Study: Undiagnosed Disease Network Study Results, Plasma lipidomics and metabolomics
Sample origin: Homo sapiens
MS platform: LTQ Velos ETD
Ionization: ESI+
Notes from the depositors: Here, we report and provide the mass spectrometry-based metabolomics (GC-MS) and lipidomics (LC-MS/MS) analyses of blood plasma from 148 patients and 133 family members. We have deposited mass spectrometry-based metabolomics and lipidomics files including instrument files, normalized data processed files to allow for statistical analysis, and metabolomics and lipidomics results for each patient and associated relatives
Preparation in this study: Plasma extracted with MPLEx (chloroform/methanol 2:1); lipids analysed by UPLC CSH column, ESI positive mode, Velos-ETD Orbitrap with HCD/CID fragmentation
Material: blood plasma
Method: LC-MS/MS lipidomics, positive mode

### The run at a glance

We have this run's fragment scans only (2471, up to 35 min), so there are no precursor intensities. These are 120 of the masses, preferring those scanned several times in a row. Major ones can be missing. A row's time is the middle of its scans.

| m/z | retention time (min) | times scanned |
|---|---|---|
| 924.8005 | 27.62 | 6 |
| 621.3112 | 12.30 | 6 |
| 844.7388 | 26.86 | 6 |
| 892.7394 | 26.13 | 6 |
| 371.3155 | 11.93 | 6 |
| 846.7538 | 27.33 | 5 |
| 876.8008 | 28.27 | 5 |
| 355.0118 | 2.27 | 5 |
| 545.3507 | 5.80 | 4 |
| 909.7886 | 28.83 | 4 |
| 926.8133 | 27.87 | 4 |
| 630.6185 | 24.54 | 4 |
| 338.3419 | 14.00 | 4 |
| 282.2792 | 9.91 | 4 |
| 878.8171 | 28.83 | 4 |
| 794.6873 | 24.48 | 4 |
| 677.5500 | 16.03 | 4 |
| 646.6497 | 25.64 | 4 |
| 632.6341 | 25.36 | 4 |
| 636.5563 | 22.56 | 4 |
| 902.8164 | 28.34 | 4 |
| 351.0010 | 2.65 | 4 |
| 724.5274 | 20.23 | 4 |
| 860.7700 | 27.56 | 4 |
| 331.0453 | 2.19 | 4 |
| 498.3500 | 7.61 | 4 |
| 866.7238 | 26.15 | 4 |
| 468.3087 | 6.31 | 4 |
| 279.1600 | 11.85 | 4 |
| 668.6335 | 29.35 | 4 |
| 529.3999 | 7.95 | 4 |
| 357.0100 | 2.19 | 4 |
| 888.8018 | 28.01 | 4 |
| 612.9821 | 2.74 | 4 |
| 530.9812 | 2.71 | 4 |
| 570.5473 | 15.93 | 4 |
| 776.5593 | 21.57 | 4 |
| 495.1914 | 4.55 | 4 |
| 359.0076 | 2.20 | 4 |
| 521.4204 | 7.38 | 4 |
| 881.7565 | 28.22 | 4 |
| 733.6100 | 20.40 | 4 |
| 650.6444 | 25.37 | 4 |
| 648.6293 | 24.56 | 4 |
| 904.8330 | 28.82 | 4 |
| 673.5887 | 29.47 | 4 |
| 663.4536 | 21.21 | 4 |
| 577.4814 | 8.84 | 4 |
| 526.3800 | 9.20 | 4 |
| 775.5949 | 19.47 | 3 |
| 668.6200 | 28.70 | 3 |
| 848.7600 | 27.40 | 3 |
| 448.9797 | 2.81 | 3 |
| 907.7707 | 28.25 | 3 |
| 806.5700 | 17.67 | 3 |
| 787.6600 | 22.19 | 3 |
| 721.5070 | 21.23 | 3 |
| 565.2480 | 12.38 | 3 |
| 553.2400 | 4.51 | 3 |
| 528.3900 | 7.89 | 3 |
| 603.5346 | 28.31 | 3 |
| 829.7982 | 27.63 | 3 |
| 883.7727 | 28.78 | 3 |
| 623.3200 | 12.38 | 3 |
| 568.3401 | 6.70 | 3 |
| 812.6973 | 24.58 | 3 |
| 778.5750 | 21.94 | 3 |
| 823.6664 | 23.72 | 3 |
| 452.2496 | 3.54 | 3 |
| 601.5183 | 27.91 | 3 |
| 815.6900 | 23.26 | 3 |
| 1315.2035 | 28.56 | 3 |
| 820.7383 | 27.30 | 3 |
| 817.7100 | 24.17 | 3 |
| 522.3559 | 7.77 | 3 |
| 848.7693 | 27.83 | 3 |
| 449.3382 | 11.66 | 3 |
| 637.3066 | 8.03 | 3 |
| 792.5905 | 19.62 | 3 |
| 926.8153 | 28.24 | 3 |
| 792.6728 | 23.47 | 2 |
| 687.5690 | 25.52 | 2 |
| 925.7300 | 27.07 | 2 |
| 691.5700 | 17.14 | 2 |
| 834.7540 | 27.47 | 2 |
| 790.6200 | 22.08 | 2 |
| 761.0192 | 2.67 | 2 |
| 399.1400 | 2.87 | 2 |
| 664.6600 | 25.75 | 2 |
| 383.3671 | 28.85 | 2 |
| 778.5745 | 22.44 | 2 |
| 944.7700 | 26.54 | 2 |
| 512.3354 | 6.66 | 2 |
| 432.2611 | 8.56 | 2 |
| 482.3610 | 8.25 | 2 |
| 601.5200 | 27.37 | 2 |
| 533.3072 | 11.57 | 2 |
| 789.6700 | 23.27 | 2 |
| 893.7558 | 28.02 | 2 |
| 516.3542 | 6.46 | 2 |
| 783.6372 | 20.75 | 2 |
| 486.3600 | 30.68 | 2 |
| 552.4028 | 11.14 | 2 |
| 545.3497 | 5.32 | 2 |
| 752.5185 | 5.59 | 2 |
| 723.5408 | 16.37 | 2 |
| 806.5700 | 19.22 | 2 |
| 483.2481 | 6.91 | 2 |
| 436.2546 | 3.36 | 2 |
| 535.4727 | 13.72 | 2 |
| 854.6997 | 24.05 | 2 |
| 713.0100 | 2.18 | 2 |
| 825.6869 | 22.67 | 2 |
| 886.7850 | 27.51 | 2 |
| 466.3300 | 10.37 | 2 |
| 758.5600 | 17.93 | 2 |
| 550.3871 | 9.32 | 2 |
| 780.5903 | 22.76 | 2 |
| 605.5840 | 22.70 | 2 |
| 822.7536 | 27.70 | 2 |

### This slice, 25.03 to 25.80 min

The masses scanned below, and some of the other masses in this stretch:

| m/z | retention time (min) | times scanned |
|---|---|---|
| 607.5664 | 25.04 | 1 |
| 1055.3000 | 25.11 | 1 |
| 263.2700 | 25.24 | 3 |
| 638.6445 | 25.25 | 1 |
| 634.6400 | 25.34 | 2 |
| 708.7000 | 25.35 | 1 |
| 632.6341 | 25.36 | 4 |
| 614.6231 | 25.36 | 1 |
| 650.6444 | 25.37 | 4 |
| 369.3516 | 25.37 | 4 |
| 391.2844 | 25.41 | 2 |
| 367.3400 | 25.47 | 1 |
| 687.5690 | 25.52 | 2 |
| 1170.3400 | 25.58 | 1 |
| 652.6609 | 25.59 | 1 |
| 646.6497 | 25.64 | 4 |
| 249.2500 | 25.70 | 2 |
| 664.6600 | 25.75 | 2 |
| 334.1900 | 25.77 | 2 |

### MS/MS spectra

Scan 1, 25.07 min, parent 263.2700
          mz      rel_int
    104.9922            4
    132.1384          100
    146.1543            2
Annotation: Best ion formula, uncertain: C14H35N2O2+. Confidence 0.74.
Fragment ions: 132.1384: C7H18NO+ loss of C7H17NO

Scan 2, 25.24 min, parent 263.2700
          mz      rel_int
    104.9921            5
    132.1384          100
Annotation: Best ion formula, uncertain: C14H35N2O2+. Confidence 0.74.
Fragment ions: 132.1384: C7H18NO+ loss of C7H17NO

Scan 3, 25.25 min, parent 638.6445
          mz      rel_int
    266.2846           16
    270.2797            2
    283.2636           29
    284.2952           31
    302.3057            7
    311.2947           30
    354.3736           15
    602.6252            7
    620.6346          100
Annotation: Likely the lipid Cer 41:0;O2 (C41H83NO3, [M+H]+). Confidence 0.80.
Fragment ions: 266.2846: C18H36N+; 283.2636: C18H35O2+; 284.2952: C18H38NO+; 302.3057: C18H40NO2+; 311.2947: C20H39O2+; 354.3736: C23H48NO+; 602.6252: C41H80NO+ loss of 2 H2O; 620.6346: C41H82NO2+ loss of H2O

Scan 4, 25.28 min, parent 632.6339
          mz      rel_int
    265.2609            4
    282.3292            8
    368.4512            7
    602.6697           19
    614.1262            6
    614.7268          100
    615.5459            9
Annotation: Best ion formula, uncertain: C42H82NO2+. A better scan would help confirm this. Some main peaks are unassigned, so the spectrum may be mixed.

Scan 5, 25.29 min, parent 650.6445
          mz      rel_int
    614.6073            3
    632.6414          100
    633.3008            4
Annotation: Best ion formula, uncertain: C42H84NO3+.

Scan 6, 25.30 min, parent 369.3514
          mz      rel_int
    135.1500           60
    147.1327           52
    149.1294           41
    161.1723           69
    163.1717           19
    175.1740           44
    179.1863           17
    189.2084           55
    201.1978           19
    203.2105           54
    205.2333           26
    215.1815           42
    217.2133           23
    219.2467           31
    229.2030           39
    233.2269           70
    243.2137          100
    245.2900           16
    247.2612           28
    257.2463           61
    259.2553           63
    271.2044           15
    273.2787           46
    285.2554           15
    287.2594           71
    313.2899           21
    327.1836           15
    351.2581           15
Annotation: Best ion formula, uncertain: C27H45+. A better scan would help confirm this. Some main peaks are unassigned, so the spectrum may be mixed.

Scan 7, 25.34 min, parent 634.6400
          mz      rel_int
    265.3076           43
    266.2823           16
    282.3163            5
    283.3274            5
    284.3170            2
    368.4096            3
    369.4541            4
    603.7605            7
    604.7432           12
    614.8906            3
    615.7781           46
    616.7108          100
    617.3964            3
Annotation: Best ion formula, uncertain: C42H82NO2+. The selected precursor is its M+2 isotope peak.

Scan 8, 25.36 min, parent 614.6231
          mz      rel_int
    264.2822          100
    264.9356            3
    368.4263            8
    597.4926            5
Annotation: Best ion formula, uncertain: C42H80NO+. Another ion of the same compound would help confirm this. Confidence 0.67.
Fragment ions: 368.4263: C25H54N+

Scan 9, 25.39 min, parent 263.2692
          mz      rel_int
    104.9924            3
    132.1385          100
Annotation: Best ion formula, uncertain: C14H35N2O2+. Confidence 0.74.
Fragment ions: 132.1385: C7H18NO+ loss of C7H17NO

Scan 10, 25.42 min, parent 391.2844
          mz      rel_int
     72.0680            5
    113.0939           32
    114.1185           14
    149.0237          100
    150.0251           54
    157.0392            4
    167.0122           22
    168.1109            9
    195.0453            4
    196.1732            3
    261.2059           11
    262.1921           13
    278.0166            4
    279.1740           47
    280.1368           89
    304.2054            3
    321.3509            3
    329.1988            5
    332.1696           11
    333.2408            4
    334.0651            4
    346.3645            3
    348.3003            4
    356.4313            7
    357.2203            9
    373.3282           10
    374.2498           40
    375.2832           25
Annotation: Best ion formula, uncertain: C24H39O4+.

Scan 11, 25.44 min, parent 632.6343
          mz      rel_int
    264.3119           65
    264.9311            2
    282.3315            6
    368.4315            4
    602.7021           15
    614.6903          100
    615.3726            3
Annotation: Best ion formula, uncertain: C42H82NO2+. A better scan would help confirm this. Some main peaks are unassigned, so the spectrum may be mixed.

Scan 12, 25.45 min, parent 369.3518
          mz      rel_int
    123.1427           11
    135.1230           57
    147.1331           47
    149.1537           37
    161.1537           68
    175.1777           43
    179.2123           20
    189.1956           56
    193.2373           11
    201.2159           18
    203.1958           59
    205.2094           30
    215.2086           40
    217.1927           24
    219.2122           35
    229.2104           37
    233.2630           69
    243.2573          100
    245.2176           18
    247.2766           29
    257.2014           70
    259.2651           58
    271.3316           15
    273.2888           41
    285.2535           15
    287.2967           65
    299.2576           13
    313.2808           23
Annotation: Composition C27H45+; not identified further. A better scan would help confirm this. Some main peaks are unassigned, so the spectrum may be mixed.

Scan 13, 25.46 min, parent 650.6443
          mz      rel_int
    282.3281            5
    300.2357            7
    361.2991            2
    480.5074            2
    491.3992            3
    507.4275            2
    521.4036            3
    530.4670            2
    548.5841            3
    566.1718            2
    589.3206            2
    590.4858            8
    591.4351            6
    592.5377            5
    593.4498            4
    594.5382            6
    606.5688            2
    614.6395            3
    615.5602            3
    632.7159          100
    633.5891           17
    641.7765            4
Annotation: Composition C42H84NO3+; not identified further. A better scan would help confirm this.

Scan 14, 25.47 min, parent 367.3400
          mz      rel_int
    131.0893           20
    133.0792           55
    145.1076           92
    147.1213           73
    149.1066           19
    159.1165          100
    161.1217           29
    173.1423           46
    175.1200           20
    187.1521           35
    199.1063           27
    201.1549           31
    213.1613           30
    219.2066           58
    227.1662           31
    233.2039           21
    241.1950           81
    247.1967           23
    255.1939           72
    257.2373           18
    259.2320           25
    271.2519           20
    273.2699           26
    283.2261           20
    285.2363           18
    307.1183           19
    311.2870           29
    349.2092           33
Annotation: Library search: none. No confident formula. Fragments with one fitting formula: 159.1165 C12H15+, 149.1066 C9H13N2+.

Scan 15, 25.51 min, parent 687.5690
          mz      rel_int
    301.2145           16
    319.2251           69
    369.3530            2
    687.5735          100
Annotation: C45H76NaO3+; most likely C45H76O3 as [M+Na]+. No structure assigned. Confidence 0.73.
Fragment ions: 301.2145: C18H30NaO2+; 319.2251: C18H32NaO3+; 687.5735: C45H76NaO3+ precursor

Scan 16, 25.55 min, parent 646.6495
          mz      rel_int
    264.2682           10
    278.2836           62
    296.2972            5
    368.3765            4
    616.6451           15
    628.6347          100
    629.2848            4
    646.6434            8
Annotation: Best ion formula, uncertain: C43H84NO2+. A better scan would help confirm this.

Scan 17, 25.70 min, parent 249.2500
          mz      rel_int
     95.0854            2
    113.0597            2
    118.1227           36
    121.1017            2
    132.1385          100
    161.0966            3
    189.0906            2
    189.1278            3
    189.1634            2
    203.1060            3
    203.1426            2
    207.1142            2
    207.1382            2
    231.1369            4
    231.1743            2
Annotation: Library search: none. No confident formula.

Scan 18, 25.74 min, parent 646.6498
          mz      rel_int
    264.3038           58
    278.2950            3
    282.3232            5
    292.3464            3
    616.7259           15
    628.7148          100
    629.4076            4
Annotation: Composition C43H84NO2+; not identified further. A better scan would help confirm this. Some main peaks are unassigned, so the spectrum may be mixed.

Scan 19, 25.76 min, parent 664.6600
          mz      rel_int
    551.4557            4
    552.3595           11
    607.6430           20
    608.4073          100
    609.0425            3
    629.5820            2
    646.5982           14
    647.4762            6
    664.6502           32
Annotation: Best ion formula, uncertain: C43H86NO3+. A better scan would help confirm this. Some main peaks are unassigned, so the spectrum may be mixed.

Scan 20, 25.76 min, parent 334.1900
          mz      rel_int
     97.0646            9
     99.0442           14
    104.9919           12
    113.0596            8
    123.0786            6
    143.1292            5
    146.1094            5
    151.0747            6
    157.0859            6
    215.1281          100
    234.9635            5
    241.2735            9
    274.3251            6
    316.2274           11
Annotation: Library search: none. No confident formula. Fragments with one fitting formula: 143.1292 C6H15N4+, 99.0442 C5H7O2+.

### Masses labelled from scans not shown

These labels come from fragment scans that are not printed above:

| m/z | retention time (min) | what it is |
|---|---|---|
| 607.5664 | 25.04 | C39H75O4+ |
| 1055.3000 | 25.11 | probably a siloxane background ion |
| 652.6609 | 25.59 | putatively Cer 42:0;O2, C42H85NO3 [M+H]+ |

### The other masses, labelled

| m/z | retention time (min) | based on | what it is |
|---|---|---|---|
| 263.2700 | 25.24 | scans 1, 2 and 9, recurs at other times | tentatively C14H35N2O2+ (perhaps background, or a peak's tail) |
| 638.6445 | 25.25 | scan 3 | likely Cer 41:0;O2, C41H83NO3 [M+H]+ |
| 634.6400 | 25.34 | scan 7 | perhaps an isotope peak of C42H82NO2+ |
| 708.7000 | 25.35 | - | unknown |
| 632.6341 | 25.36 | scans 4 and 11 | tentatively C42H82NO2+ (the spectrum may be mixed) |
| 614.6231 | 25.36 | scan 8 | tentatively C42H80NO+ |
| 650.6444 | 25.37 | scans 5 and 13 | tentatively C42H84NO3+ |
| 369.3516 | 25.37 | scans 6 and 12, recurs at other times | tentatively C27H45+ (the spectrum may be mixed) (perhaps background, or a peak's tail) |
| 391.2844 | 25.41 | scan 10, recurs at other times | tentatively C24H39O4+ (perhaps background, or a peak's tail) |
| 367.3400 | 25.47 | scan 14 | unknown |
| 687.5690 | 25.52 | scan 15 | probably C45H76O3 [M+Na]+ |
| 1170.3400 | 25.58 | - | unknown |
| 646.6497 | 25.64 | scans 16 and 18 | tentatively C43H84NO2+ |
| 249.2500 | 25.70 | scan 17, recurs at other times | unknown (perhaps background, or a peak's tail) |
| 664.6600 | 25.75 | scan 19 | tentatively C43H86NO3+ (the spectrum may be mixed) |
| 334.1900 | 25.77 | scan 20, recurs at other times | unknown (perhaps background, or a peak's tail) |